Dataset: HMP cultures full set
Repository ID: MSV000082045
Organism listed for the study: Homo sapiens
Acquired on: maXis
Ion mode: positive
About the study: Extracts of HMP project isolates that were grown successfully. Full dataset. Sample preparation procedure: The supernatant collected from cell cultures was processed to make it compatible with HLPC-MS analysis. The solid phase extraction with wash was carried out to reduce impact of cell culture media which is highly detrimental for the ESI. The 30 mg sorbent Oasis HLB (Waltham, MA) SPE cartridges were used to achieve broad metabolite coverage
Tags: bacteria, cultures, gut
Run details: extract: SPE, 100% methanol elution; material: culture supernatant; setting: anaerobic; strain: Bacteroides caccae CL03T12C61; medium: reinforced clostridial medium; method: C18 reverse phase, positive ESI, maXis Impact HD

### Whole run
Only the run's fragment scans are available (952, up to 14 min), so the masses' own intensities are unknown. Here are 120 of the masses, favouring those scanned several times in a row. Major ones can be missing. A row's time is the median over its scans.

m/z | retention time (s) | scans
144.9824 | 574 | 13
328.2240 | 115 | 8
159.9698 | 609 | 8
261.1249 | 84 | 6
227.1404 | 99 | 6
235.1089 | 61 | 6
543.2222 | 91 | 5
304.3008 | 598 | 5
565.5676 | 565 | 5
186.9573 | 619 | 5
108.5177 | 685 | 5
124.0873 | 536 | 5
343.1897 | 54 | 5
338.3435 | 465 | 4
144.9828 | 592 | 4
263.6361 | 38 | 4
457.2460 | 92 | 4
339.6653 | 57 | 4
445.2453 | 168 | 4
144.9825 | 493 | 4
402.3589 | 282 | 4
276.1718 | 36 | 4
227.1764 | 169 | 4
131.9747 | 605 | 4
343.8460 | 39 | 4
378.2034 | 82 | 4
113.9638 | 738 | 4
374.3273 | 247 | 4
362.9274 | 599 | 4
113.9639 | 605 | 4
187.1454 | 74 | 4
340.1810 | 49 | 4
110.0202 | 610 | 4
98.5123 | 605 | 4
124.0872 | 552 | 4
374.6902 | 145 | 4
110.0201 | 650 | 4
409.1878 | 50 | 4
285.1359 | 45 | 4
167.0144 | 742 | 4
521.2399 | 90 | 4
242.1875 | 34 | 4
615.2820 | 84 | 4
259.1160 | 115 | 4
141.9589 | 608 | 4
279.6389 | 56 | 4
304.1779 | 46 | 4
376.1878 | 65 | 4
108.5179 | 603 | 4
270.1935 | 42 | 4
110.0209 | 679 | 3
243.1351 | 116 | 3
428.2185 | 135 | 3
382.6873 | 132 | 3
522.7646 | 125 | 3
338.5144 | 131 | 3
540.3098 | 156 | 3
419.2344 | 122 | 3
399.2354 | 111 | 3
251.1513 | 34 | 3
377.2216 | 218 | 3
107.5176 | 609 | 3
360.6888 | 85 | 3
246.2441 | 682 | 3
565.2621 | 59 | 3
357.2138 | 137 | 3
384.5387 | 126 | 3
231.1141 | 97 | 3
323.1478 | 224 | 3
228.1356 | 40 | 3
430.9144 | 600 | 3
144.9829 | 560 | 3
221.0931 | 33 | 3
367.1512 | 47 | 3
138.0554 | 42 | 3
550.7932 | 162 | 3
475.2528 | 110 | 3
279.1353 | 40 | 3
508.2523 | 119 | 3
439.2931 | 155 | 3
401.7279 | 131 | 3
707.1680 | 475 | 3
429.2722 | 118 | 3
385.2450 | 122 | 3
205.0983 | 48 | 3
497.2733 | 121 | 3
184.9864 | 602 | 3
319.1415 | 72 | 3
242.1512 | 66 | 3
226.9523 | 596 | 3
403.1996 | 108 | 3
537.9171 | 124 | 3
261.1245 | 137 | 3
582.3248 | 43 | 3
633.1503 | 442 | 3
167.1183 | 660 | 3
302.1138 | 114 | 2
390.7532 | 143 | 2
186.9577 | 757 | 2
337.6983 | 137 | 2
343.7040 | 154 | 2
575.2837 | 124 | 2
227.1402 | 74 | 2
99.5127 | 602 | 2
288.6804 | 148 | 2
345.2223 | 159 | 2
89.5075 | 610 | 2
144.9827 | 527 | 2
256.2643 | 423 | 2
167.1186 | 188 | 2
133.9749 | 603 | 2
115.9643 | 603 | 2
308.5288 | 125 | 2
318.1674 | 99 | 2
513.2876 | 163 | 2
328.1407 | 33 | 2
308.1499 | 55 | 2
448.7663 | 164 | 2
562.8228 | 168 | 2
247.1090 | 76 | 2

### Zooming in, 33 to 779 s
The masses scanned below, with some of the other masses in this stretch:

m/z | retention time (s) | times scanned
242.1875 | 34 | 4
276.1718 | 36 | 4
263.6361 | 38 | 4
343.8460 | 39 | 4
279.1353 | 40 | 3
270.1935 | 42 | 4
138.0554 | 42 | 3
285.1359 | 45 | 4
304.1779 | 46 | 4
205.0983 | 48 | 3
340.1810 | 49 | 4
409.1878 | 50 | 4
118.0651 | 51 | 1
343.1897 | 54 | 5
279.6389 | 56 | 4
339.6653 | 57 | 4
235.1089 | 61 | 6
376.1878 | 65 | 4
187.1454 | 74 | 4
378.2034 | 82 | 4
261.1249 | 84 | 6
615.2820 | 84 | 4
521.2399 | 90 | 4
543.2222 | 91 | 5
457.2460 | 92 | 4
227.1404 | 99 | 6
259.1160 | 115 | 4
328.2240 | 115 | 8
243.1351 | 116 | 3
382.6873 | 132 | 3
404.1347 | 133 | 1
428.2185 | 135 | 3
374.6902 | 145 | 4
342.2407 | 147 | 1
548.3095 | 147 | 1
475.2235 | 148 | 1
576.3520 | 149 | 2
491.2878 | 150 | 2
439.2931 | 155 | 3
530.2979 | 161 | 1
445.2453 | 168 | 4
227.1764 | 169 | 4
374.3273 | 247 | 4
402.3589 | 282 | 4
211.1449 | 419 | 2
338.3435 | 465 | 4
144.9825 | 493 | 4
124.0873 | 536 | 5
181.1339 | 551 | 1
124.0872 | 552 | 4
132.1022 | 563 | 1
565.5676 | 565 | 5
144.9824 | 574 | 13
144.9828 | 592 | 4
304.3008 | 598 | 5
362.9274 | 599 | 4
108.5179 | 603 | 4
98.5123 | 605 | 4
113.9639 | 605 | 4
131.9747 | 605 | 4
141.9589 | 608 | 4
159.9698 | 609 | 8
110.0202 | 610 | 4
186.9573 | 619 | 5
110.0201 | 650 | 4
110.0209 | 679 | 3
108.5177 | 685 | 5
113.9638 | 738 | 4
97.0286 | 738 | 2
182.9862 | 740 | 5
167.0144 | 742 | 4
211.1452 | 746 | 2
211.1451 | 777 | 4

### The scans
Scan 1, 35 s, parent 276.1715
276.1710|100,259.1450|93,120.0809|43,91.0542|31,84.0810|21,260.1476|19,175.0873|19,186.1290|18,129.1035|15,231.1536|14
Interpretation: Composition C15H22N3O2+; not identified further. (p = 1.00). Likely class: Carboxylic acids and derivatives.
Chance of each structure for C15H21N3O2 [M+H]+:
- 3-(4-aminobutyl)-6-benzylpiperazine-2,5-dione, NCCCCC1NC(=O)C(Cc2ccccc2)NC1=O (41%)
- not listed (59%)
Peak assignments:
- 276.1710: C15H22N3O2+ (precursor)
- 259.1450: C15H19N2O2+ (NH3 lost)
- 175.0873: C10H11N2O+
- 120.0809: C8H10N+
- 91.0542: C7H7+
- 84.0810: C5H10N+

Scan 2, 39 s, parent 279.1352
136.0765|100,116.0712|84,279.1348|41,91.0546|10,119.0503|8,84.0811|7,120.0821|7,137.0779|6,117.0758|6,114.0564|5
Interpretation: Level 2: tyrosyl-proline | C14H18N2O4 | [M+H]+ | NC(Cc1ccc(O)cc1)C(=O)N1CCCC1C(=O)O Stereochemistry is not determined. Belongs to Carboxylic acids and derivatives.
Peak assignments:
- 279.1348: C14H19N2O4+ (precursor)
- 136.0765: C8H10NO+ tyrosine immonium
- 116.0712: C5H10NO2+ (*N1CCCC1C(=O)O)
- 91.0546: C7H7+ benzyl/tropylium
- 84.0811: C5H10N+

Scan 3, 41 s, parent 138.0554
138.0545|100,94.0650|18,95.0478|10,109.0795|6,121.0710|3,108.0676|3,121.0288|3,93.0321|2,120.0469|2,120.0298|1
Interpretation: Composition C7H8NO2+; not identified further. (p = 1.00). Likely class: Benzene and substituted derivatives.
Peak assignments:
- 138.0545: C7H8NO2+ (precursor)
- 121.0288: C7H5O2+ (NH3 lost)
- 95.0478: C6H7O+ (HNCO lost)
- 94.0650: C6H8N+ (CO2 lost)
- 93.0321: C6H5O+ (CH3NO lost)

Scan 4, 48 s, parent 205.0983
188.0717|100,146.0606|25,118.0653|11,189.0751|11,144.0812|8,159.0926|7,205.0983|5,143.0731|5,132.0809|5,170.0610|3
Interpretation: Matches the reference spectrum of Tryptophan. Formula C11H12N2O2, ion [M+H]+, structure NC(Cc1c[nH]c2ccccc12)C(=O)O. Ambiguous: O=C(O)CNCc1c[nH]c2ccccc12 fits too. (Organoheterocyclic compounds > Indoles and derivatives).
Peak assignments:
- 205.0983: C11H13N2O2+ (precursor)
- 146.0606: C9H8NO+ (C2H5NO lost)
- 144.0812: C10H10N+ (CH3NO2 lost)
- 132.0809: C9H10N+ (C2H3NO2 lost)
- 118.0653: C8H8N+ (C3H5NO2 lost)

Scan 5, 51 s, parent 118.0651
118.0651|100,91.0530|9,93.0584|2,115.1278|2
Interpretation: Composition C8H8N+; not identified further. (p = 1.00).
Peak assignments:
- 118.0651: C8H8N+ (precursor)
- 91.0530: C7H7+ (HCN lost)

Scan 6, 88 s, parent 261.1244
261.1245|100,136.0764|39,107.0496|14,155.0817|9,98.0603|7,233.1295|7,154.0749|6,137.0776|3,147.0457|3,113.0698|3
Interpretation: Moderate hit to cyclo(tyrosyl-prolyl), O=C1C(Cc2ccc(O)cc2)N=C(O)C2CCCN12; C14H16N2O3 as [M+H]+. The formula is firmer than the structure. Compound class: Carboxylic acids and derivatives.
Peak assignments:
- 261.1245: C14H17N2O3+ (precursor)
- 233.1295: C13H17N2O2+ (CO lost)
- 155.0817: C7H11N2O2+
- 136.0764: C8H10NO+
- 113.0698: C5H9N2O+
- 107.0496: C7H7O+
- 98.0603: C5H8NO+

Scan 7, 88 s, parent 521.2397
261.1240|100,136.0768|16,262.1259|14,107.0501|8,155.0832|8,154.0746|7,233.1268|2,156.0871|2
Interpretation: Composition C28H33N4O6+; not identified further. (p = 1.00). Likely class: Carboxylic acids and derivatives.
Peak assignments:
- 261.1240: C14H17N2O3+

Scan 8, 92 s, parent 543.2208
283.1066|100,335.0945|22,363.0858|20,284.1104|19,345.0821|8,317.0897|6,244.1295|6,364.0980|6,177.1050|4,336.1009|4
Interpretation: Composition C28H32N4NaO6+; not identified further. (p = 0.98). Likely class: Carboxylic acids and derivatives.
Peak assignments:
- 363.0858: C21H15O6+
- 335.0945: C12H16N4NaO6+

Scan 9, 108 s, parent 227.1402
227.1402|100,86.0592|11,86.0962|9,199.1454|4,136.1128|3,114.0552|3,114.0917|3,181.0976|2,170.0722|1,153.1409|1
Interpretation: [M+H]+ of cyclo(L-Leu-L-4-Hyp) (C11H18N2O3); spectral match. CC(C)CC1NC(=O)C2CC(O)CN2C1=O A positional isomer or stereoisomer could give the same spectrum. Class: Organic acids and derivatives > Carboxylic acids and derivatives.
Peak assignments:
- 227.1402: C11H19N2O3+ (precursor)
- 136.1128: C9H14N+ (C2H5NO3 lost)
- 114.0917: C6H12NO+
- 114.0552: C5H8NO2+
- 86.0962: C5H12N+
- 86.0592: C4H8NO+

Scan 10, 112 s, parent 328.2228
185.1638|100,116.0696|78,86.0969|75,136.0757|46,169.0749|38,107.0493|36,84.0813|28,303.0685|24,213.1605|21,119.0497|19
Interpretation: Composition C16H30N3O4+; not identified further. (p = 0.92).
Chance of each structure for C16H29N3O4 [M+H]+:
- Leu-Val-Pro, CC(C)CC(N)C(=O)NC(C(=O)N1CCCC1C(=O)O)C(C)C (18%)
- Ile-Val-Pro, CCC(C)C(N)C(=O)NC(C(=O)N1CCCC1C(=O)O)C(C)C (14%)
- Val-Ile-Pro, CCC(C)C(NC(=O)C(N)C(C)C)C(=O)N1CCCC1C(=O)O (8%)
- Val-Leu-Pro, CC(C)CC(NC(=O)C(N)C(C)C)C(=O)N1CCCC1C(=O)O (7%)
- not listed (53%)
Peak assignments:
- 213.1605: C11H21N2O2+
- 185.1638: C10H21N2O+
- 169.0749: C11H9N2+
- 136.0757: C8H10NO+
- 119.0497: C8H7O+
- 116.0696: C5H10NO2+
- 107.0493: C7H7O+
- 86.0969: C5H12N+
- 84.0813: C5H10N+

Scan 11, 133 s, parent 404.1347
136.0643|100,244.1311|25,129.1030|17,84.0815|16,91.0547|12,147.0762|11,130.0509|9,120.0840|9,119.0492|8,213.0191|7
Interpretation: C14H23N5O7P+; most likely C14H22N5O7P as [M+H]+. No structure assigned. (p = 0.94). Likely class: Purine nucleotides.
Peak assignments:
- 147.0762: C5H11N2O3+
- 129.1030: C6H13N2O+
- 119.0492: C8H7O+
- 91.0547: C7H7+
- 84.0815: C5H10N+

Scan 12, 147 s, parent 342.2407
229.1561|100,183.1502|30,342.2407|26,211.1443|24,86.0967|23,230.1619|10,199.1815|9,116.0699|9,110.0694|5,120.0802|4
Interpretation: [M+H]+ of C17H31N3O4: diprotin A, CCC(C)C(N)C(=O)N1CCCC1C(=O)NC(C(=O)O)C(C)CC, or an isomer much like it. (p = 0.95). Likely class: Carboxylic acids and derivatives.
Chance of each structure for C17H31N3O4 [M+H]+:
- diprotin A, CCC(C)C(N)C(=O)N1CCCC1C(=O)NC(C(=O)O)C(C)CC (19%)
- Leu-Pro-Ile, CCC(C)C(NC(=O)C1CCCN1C(=O)C(N)CC(C)C)C(=O)O (7%)
- Ile-Pro-Leu, CCC(C)C(N)C(=O)N1CCCC1C(=O)NC(CC(C)C)C(=O)O (6%)
- Leu-Pro-Leu, CC(C)CC(N)C(=O)N1CCCC1C(=O)NC(CC(C)C)C(=O)O (5%)
- not listed (63%)
Peak assignments:
- 342.2407: C17H32N3O4+ (precursor)
- 229.1561: C14H19N3+•
- 211.1443: C11H19N2O2+
- 120.0802: C8H10N+
- 116.0699: C5H10NO2+
- 86.0967: C5H12N+

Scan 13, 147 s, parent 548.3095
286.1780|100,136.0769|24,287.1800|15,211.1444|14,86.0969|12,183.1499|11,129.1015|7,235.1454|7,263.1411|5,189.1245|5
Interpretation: Composition C27H42N5O7+; not identified further. (p = 1.00). Likely class: Polypeptides.
Peak assignments:
- 211.1444: C11H19N2O2+
- 183.1499: C10H19N2O+
- 129.1015: C6H13N2O+
- 86.0969: C5H12N+

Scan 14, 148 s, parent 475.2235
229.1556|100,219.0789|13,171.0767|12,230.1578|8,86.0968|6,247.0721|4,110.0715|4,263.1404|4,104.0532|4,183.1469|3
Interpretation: C20H35N4O7S+; most likely C20H34N4O7S as [M+H]+. No structure assigned. (p = 0.98).
Chance of each structure for C20H34N4O7S [M+H]+:
- CCC(C)C(NC(=O)C1CCCN1C(=O)C(CCSC)NC(=O)C(N)CC(=O)O)C(=O)O (in silico) (12%)
- CSCCC(NC(=O)C(N)CC(=O)O)C(=O)N1CCCC1C(=O)NC(CC(C)C)C(=O)O (in silico) (4%)
- not listed (84%)
Peak assignments:
- 229.1556: C11H21N2O3+
- 171.0767: C7H11N2O3+
- 86.0968: C5H12N+

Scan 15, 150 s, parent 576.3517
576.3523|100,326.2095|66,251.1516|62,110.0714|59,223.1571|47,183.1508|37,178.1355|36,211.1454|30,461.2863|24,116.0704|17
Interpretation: C28H46N7O6+; most likely C28H45N7O6 as [M+H]+. No structure assigned. (p = 0.99). Likely class: Polypeptides.
Chance of each structure for C28H45N7O6 [M+H]+:
- CC(C)CC(NC(=O)C1CCCN1C(=O)C(CC(C)C)NC(=O)C(N)Cc1cnc[nH]1)C(=O)N1CCCC1C(=O)O (13%)
- CCC(C)C(NC(=O)C1CCCN1C(=O)C(NC(=O)C(N)Cc1cnc[nH]1)C(C)CC)C(=O)N1CCCC1C(=O)O (in silico) (4%)
- CCC(C)C(NC(=O)C(N)Cc1cnc[nH]1)C(=O)N1CCCC1C(=O)NC(CC(C)C)C(=O)N1CCCC1C(=O)O (in silico) (3%)
- not listed (80%)
Peak assignments:
- 576.3523: C28H46N7O6+ (precursor)
- 223.1571: C13H21NO2+•
- 178.1355: C12H18O+•
- 116.0704: C5H10NO2+
- 110.0714: C5H8N3+

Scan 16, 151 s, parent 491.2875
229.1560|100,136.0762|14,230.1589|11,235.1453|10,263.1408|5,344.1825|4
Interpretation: C25H39N4O6+; most likely C25H38N4O6 as [M+H]+. No structure assigned. (p = 0.98). Likely class: Carboxylic acids and derivatives.
Chance of each structure for C25H38N4O6 [M+H]+:
- tyrosyl-l-valyl-l-prolyl-l-leucine, CC(C)CC(NC(=O)C1CCCN1C(=O)C(NC(=O)C(N)Cc1ccc(O)cc1)C(C)C)C(=O)O (46%)
- CCC(C)C(NC(=O)C1CCCN1C(=O)C(NC(=O)C(N)Cc1ccc(O)cc1)C(C)C)C(=O)O (in silico) (9%)
- not listed (45%)
Peak assignments:
- 229.1560: C14H19N3+•
- 136.0762: C8H10NO+

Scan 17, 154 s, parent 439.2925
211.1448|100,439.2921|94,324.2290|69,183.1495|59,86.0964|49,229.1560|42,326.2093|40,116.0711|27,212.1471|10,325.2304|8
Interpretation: C22H39N4O5+; most likely C22H38N4O5 as [M+H]+. No structure assigned. (p = 0.98). Likely class: Polypeptides.
Chance of each structure for C22H38N4O5 [M+H]+:
- CC(C)CC(N)C(=O)N1CCCC1C(=O)NC(CC(C)C)C(=O)N1CCCC1C(=O)O (in silico) (7%)
- CCC(C)C(N)C(=O)N1CCCC1C(=O)NC(CC(C)C)C(=O)N1CCCC1C(=O)O (in silico) (4%)
- CCC(C)C(NC(=O)C1CCCN1C(=O)C(N)CC(C)C)C(=O)N1CCCC1C(=O)O (in silico) (3%)
- not listed (86%)
Peak assignments:
- 439.2921: C22H39N4O5+ (precursor)
- 326.2093: C21H28NO2+
- 229.1560: C14H19N3+•
- 211.1448: C11H19N2O2+
- 183.1495: C10H19N2O+
- 116.0711: C5H10NO2+
- 86.0964: C5H12N+

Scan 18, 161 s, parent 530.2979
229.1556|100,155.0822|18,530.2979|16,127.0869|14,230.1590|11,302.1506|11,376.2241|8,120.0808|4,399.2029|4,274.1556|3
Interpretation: C27H40N5O6+; most likely C27H39N5O6 as [M+H]+. No structure assigned. (p = 0.98). Likely class: Polypeptides.
Chance of each structure for C27H39N5O6 [M+H]+:
- CCC(C)C(NC(=O)C1CCCN1C(=O)C(Cc1ccccc1)NC(=O)C1CCCN1C(=O)CN)C(=O)O (49%)
- CC(C)CC(NC(=O)C1CCCN1C(=O)C(Cc1ccccc1)NC(=O)C1CCCN1C(=O)CN)C(=O)O (21%)
- not listed (30%)
Peak assignments:
- 530.2979: C27H40N5O6+ (precursor)
- 229.1556: C11H21N2O3+
- 155.0822: C7H11N2O2+
- 127.0869: C6H11N2O+
- 120.0808: C8H10N+

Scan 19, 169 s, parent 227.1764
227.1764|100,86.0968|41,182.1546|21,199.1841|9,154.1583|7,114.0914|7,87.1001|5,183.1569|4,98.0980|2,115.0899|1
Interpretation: C12H23N2O2+; most likely C12H22N2O2 as [M+H]+. No structure assigned. (p = 0.96). Likely class: Carboxylic acids and derivatives.
Chance of each structure for C12H22N2O2 [M+H]+:
- Cyclo(L-leucyl-leucyl), CC(C)CC1NC(=O)C(CC(C)C)NC1=O (51%)
- Cyclo-(Leu-Ile), CCC(C)C1N=C(O)C(CC(C)C)N=C1O (4%)
- not listed (45%)
Peak assignments:
- 227.1764: C12H23N2O2+ (precursor)
- 182.1546: C11H20NO+ (CH3NO lost)
- 154.1583: C10H20N+ (C2H3NO2 lost)
- 114.0914: C6H12NO+
- 86.0968: C5H12N+

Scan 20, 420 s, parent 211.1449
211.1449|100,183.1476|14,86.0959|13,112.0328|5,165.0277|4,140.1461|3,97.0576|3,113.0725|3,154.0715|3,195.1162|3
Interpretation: Composition C11H19N2O2+; not identified further. (p = 0.95). Likely class: Carboxylic acids and derivatives.
Chance of each structure for C11H18N2O2 [M+H]+:
- Cyclo(proline-leucine), CC(C)CC1NC(=O)C2CCCN2C1=O (16%)
- not listed (84%)
Peak assignments:
- 211.1449: C11H19N2O2+ (precursor)
- 183.1476: C10H19N2O+ (CO lost)
- 86.0959: C5H12N+

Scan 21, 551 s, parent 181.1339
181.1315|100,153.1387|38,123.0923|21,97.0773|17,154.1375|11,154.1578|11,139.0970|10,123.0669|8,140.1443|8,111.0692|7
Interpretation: C10H17N2O+; most likely C10H16N2O as [M+H]+. No structure assigned. (p = 0.91).
Chance of each structure for C10H16N2O [M+H]+:
- 4-ethyl-5-(2-methylpropyl)-1H-imidazole-2-carbaldehyde, CCc1nc(C=O)[nH]c1CC(C)C (14%)
- N-(6-butyl-2,3-dihydropyridin-5-yl)formamide, CCCCC1=NCCC=C1NC=O (5%)
- 2-(3-tert-butyl-1-methylpyrazol-5-yl)acetaldehyde, Cn1nc(C(C)(C)C)cc1CC=O (4%)
- not listed (77%)
Peak assignments:
- 181.1315: C10H17N2O+ (precursor)
- 153.1387: C9H17N2+ (CO lost)
- 123.0923: C7H11N2+ (C3H6O lost)
- 123.0669: C7H9NO+•

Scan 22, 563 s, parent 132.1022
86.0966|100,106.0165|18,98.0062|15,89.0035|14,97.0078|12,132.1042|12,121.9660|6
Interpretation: C6H14NO2+; most likely C6H13NO2 as [M+H]+. No structure assigned. (p = 0.96). Likely class: Carboxylic acids and derivatives.
Chance of each structure for C6H13NO2 [M+H]+:
- Leucine, CC(C)CC(N)C(=O)O (6%)
- Isoleucine, CCC(C)C(N)C(=O)O (6%)
- Norleucine, CCCCC(N)C(=O)O (4%)
- not listed (84%)
Peak assignments:
- 86.0966: C5H12N+ (CH2O2 lost)

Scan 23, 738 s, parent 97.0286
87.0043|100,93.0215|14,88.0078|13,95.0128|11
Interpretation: Best ion formula, uncertain: C5H5O2+. A better scan would help confirm this.

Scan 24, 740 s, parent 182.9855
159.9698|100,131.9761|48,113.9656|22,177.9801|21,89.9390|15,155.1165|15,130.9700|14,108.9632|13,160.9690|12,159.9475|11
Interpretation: Reads as inorganic or metal-containing ion. A better scan would help confirm this. (p = 0.78)

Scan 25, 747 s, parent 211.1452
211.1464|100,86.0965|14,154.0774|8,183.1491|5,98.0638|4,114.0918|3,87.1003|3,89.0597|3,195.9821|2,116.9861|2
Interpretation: Precursor loses CO to 183.1491. Small ions: 114.0918 C6H12NO+, 89.0597 C4H9O2+, 86.0965 C5H12N+. Possible markers: 89.0597 (polyethylene glycol unit), 86.0965 (leucine or isoleucine immonium).

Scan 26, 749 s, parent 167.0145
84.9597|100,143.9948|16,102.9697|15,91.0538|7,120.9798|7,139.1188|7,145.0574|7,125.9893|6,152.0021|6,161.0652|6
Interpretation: Reads as inorganic or metal-containing ion. (p = 0.80)

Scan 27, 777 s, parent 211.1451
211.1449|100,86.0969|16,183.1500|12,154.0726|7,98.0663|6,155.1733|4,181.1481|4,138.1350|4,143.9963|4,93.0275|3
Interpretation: C11H19N2O2+; most likely C11H18N2O2 as [M+H]+. No structure assigned.

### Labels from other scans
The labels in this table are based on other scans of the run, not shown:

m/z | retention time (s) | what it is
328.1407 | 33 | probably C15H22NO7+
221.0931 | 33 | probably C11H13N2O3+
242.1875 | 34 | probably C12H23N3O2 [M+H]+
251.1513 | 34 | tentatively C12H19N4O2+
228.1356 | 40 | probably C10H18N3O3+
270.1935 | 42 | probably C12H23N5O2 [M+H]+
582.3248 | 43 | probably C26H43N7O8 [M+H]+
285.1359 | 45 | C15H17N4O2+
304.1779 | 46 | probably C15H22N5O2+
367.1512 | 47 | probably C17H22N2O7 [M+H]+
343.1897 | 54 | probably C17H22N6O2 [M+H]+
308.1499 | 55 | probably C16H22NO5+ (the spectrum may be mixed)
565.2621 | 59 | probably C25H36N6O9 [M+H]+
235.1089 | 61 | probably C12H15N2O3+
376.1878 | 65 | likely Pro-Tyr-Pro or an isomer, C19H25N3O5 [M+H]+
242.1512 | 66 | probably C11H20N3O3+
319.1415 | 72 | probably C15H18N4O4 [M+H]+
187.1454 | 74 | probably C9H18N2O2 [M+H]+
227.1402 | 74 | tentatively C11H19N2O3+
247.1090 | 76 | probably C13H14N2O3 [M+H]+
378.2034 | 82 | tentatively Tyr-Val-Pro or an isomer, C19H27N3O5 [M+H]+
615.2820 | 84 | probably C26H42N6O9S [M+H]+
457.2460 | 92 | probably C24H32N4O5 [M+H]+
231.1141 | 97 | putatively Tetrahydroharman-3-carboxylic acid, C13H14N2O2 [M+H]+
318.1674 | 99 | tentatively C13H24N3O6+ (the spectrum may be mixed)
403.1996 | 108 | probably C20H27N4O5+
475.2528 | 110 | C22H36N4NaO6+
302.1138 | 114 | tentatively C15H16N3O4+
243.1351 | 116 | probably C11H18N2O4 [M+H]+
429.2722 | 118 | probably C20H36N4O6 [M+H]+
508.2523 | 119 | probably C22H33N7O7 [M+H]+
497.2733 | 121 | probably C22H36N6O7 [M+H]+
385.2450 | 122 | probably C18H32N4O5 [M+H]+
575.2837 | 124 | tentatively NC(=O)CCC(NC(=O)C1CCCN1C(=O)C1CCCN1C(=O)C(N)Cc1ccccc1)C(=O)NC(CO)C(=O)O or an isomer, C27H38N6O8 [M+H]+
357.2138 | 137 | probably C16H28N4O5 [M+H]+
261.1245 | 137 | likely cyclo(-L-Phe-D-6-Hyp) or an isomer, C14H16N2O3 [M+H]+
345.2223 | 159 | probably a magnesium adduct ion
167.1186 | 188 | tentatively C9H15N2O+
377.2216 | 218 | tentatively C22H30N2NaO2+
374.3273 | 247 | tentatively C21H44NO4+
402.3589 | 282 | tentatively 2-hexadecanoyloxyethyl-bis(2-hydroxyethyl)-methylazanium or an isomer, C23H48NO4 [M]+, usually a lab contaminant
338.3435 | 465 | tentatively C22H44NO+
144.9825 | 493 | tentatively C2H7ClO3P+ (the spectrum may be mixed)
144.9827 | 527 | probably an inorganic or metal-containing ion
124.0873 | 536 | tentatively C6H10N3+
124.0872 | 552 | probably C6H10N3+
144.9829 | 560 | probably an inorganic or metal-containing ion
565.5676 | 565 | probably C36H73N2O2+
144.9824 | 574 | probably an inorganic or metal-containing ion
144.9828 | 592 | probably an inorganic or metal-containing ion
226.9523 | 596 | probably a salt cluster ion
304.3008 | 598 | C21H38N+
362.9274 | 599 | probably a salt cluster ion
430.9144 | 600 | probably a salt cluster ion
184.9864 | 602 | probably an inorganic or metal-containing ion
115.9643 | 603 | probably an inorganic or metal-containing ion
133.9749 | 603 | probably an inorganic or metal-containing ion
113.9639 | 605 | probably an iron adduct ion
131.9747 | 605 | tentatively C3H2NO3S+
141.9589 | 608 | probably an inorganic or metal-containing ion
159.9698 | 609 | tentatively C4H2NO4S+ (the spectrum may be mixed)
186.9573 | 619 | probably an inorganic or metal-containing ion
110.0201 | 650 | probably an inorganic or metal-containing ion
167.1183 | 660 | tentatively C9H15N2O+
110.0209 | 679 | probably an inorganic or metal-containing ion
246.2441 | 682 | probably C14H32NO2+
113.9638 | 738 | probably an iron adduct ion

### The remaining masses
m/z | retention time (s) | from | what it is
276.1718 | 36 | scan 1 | C15H22N3O2+
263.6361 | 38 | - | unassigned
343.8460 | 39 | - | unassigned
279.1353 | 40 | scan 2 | putatively tyrosyl-proline, C14H18N2O4 [M+H]+
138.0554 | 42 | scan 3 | C7H8NO2+
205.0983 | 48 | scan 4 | putatively Tryptophan or an isomer, C11H12N2O2 [M+H]+
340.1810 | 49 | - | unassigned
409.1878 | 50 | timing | probably [2M+H]+ of the molecule that gives 205.0983 (putatively Tryptophan or an isomer)
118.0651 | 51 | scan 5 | C8H8N+
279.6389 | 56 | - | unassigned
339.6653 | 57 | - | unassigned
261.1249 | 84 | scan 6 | tentatively cyclo(tyrosyl-prolyl) or an isomer, C14H16N2O3 [M+H]+
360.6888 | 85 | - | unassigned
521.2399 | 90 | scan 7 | C28H33N4O6+
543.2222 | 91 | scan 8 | C28H32N4NaO6+
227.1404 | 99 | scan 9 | putatively cyclo(L-Leu-L-4-Hyp) or an isomer, C11H18N2O3 [M+H]+
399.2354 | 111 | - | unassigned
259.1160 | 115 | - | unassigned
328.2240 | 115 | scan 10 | C16H30N3O4+
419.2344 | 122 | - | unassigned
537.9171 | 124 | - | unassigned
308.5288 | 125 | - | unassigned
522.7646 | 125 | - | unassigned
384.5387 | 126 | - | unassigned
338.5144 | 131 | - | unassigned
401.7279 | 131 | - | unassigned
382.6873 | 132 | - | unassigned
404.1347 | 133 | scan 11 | probably C14H22N5O7P [M+H]+
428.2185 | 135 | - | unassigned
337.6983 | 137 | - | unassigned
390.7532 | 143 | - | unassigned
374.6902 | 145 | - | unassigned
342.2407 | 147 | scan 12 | diprotin A or an isomer, C17H31N3O4 [M+H]+
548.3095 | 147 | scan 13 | C27H42N5O7+
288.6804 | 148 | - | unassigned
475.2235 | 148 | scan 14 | probably C20H34N4O7S [M+H]+
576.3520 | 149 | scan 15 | probably C28H45N7O6 [M+H]+
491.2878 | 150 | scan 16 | probably C25H38N4O6 [M+H]+
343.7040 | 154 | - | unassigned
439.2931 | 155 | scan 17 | probably C22H38N4O5 [M+H]+
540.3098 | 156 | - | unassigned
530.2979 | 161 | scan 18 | probably C27H39N5O6 [M+H]+
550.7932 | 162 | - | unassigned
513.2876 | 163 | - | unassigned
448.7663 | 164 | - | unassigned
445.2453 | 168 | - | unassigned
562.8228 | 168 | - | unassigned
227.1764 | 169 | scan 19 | probably C12H22N2O2 [M+H]+
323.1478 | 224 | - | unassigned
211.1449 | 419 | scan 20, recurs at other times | C11H19N2O2+ (perhaps background, or a peak's tail)
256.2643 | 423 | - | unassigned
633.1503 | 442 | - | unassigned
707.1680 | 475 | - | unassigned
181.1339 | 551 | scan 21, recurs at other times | probably C10H16N2O [M+H]+ (perhaps background, or a peak's tail)
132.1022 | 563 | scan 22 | probably C6H13NO2 [M+H]+
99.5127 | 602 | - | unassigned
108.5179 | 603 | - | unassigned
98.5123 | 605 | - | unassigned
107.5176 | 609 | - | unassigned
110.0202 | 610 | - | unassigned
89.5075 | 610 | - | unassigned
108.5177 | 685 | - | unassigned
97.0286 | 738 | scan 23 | tentatively C5H5O2+
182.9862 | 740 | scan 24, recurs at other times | probably an inorganic or metal-containing ion (perhaps background, or a peak's tail)
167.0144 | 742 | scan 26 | probably an inorganic or metal-containing ion
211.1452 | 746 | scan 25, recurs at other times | unassigned (perhaps background, or a peak's tail)
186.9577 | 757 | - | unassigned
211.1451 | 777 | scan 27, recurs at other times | probably C11H18N2O2 [M+H]+ (perhaps background, or a peak's tail)

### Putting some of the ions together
- At 48 s, 2 masses probably come from one molecule, putatively Tryptophan or an isomer (C11H12N2O2): 205.0983 [M+H]+ and 409.1878 [2M+H]+.